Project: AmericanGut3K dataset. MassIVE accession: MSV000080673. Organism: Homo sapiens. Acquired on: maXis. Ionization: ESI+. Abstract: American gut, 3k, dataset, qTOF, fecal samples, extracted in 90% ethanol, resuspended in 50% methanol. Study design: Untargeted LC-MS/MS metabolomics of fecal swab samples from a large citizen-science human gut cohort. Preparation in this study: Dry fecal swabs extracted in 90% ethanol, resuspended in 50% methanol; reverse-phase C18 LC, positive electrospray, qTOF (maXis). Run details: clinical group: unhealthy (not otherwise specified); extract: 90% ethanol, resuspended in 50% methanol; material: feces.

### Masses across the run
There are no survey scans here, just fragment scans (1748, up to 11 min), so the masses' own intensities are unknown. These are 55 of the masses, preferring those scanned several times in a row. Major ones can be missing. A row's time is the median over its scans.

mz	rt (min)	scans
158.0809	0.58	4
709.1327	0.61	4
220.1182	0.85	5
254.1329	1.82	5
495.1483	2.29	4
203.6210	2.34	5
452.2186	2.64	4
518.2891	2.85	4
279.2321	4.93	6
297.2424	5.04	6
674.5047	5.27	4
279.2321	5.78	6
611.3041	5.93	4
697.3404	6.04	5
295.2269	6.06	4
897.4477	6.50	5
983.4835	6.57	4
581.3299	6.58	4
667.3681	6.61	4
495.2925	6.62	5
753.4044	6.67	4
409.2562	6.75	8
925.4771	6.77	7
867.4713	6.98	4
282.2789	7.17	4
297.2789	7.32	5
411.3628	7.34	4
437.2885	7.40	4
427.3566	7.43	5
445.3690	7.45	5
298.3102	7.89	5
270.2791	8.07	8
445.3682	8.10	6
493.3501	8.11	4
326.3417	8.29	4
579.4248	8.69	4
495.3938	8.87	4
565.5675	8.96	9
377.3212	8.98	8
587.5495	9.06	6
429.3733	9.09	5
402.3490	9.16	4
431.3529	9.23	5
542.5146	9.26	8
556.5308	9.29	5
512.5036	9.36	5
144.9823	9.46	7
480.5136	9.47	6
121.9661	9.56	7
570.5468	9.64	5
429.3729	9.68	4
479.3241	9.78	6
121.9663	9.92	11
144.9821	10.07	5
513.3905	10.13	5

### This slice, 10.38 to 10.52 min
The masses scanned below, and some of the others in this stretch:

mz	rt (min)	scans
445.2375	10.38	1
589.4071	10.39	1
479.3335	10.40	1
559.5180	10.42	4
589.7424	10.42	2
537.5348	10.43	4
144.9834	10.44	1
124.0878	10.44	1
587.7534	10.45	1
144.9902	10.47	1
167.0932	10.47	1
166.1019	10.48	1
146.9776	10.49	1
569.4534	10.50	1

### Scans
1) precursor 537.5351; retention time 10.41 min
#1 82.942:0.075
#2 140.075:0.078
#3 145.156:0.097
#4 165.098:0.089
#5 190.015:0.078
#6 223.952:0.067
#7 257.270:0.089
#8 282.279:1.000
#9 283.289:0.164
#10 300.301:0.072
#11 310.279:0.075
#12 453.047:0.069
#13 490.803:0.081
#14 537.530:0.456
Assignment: Ion formula probably C34H69N2O2+. Estimated probability 0.75.
Peaks: 537.530 = precursor; 282.279 = C18H36NO+
Chance of each structure for C34H68N2O2 [M+H]+: N-[2-(hexadecanoylamino)ethyl]hexadecanamide, CCCCCCCCCCCCCCCC(=O)NCCNC(=O)CCCCCCCCCCCCCCC 0.36; 2-hexyl-N-[2-(2-hexyldecanoylamino)ethyl]decanamide, CCCCCCCCC(CCCCCC)C(=O)NCCNC(=O)C(CCCCCC)CCCCCCCC 0.04; CCCCCCCCCCC(=O)N(CCC(C)C)CCN(CCC(C)C)C(=O)CCCCCCCCCC 0.03; something else 0.57

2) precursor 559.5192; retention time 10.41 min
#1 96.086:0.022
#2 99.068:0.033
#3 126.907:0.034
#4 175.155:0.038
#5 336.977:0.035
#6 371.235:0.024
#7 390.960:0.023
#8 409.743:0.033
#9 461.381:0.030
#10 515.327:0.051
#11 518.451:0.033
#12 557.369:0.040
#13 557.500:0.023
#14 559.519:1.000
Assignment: Ion formula probably C34H68N2NaO2+. Another ion of the same compound would help confirm this.

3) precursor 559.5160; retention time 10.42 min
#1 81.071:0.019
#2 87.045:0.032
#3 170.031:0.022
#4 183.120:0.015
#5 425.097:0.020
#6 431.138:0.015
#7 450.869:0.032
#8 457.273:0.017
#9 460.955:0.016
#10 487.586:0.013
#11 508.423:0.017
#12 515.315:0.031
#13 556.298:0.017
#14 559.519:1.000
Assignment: Ion formula probably C34H68N2NaO2+. Another ion of the same compound would help confirm this.

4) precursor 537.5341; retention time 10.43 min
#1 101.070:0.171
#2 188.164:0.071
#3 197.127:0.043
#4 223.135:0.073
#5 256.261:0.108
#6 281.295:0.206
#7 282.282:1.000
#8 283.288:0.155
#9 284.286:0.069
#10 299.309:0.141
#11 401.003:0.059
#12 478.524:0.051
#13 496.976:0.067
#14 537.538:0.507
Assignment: Ion formula probably C34H69N2O2+.

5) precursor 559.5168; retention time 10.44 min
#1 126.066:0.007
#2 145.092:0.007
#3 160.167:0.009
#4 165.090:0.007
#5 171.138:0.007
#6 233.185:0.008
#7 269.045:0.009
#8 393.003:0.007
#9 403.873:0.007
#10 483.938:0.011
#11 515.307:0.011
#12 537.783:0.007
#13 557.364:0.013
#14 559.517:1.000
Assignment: Ion formula probably C34H68N2NaO2+. Another ion of the same compound would help confirm this.

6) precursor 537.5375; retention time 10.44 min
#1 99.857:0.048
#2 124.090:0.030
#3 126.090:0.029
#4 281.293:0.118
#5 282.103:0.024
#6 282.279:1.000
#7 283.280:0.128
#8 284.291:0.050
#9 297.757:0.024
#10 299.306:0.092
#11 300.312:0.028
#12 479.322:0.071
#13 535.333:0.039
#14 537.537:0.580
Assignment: [M+H]+ of C34H68N2O2; a weak lead is N-[2-(hexadecanoylamino)ethyl]hexadecanamide, CCCCCCCCCCCCCCCC(=O)NCCNC(=O)CCCCCCCCCCCCCCC or something close to it. A better scan would help confirm this. Estimated probability 0.53.
Peaks: 537.537 = precursor; 299.306 = C18H39N2O+; 282.279 = C18H36NO+; 281.293 = C18H37N2+

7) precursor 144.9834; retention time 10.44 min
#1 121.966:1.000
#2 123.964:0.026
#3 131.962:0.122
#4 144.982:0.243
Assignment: Ion formula probably C5H2N2NaS+. The call may need more than this one scan. Some main peaks are unassigned, so the spectrum may be mixed.

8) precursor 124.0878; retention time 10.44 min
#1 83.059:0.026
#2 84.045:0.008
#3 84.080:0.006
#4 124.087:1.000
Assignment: Ion formula probably C6H10N3+. A better scan would help confirm this.

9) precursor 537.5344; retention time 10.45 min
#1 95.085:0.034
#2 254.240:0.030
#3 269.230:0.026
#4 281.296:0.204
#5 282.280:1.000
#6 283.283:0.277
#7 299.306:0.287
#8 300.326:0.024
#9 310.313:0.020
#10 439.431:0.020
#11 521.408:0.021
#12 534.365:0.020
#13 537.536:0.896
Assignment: [M+H]+ of C34H68N2O2; a weak lead is N-[2-(hexadecanoylamino)ethyl]hexadecanamide, CCCCCCCCCCCCCCCC(=O)NCCNC(=O)CCCCCCCCCCCCCCC or something close to it. Estimated probability 0.65.
Peaks: 537.536 = precursor; 299.306 = C18H39N2O+; 282.280 = C18H36NO+; 281.296 = C18H37N2+

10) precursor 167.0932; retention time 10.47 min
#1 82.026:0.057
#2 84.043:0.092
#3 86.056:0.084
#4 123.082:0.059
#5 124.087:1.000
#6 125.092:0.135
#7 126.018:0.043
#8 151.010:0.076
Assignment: Ion formula probably C7H11N4O+. A better scan would help confirm this. Estimated probability 0.64.
Peaks: 124.087 = C6H10N3+ (HNCO lost)
Chance of each structure for C7H10N4O [M+H]+: (2,6-dimethylpyrimidin-4-yl)urea, Cc1cc(NC(N)=O)nc(C)n1 0.14; something else 0.86

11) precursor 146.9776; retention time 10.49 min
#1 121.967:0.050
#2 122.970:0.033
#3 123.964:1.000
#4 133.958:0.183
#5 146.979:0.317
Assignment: Reads as inorganic or metal-containing ion. Estimated probability 0.80.

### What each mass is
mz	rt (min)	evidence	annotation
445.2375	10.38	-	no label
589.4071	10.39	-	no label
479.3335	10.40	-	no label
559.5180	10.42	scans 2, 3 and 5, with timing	probably [M+Na]+ of the molecule that gives 537.5348 (tentatively N-[2-(hexadecanoylamino)ethyl]hexadecanamide or an isomer), usually a lab contaminant
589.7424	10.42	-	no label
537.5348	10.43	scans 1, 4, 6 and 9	tentatively N-[2-(hexadecanoylamino)ethyl]hexadecanamide or an isomer, C34H68N2O2 [M+H]+, usually a lab contaminant
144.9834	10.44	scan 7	tentatively C5H2N2NaS+ (the spectrum may be mixed)
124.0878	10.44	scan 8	tentatively C6H10N3+
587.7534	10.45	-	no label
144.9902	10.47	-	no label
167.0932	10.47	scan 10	tentatively C7H11N4O+
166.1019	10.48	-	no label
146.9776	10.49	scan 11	probably an inorganic or metal-containing ion
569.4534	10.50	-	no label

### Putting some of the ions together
- At 10.43 min, 2 masses probably come from one molecule, tentatively N-[2-(hexadecanoylamino)ethyl]hexadecanamide or an isomer (C34H68N2O2), usually a lab contaminant: 537.5348 [M+H]+ and 559.5180 [M+Na]+.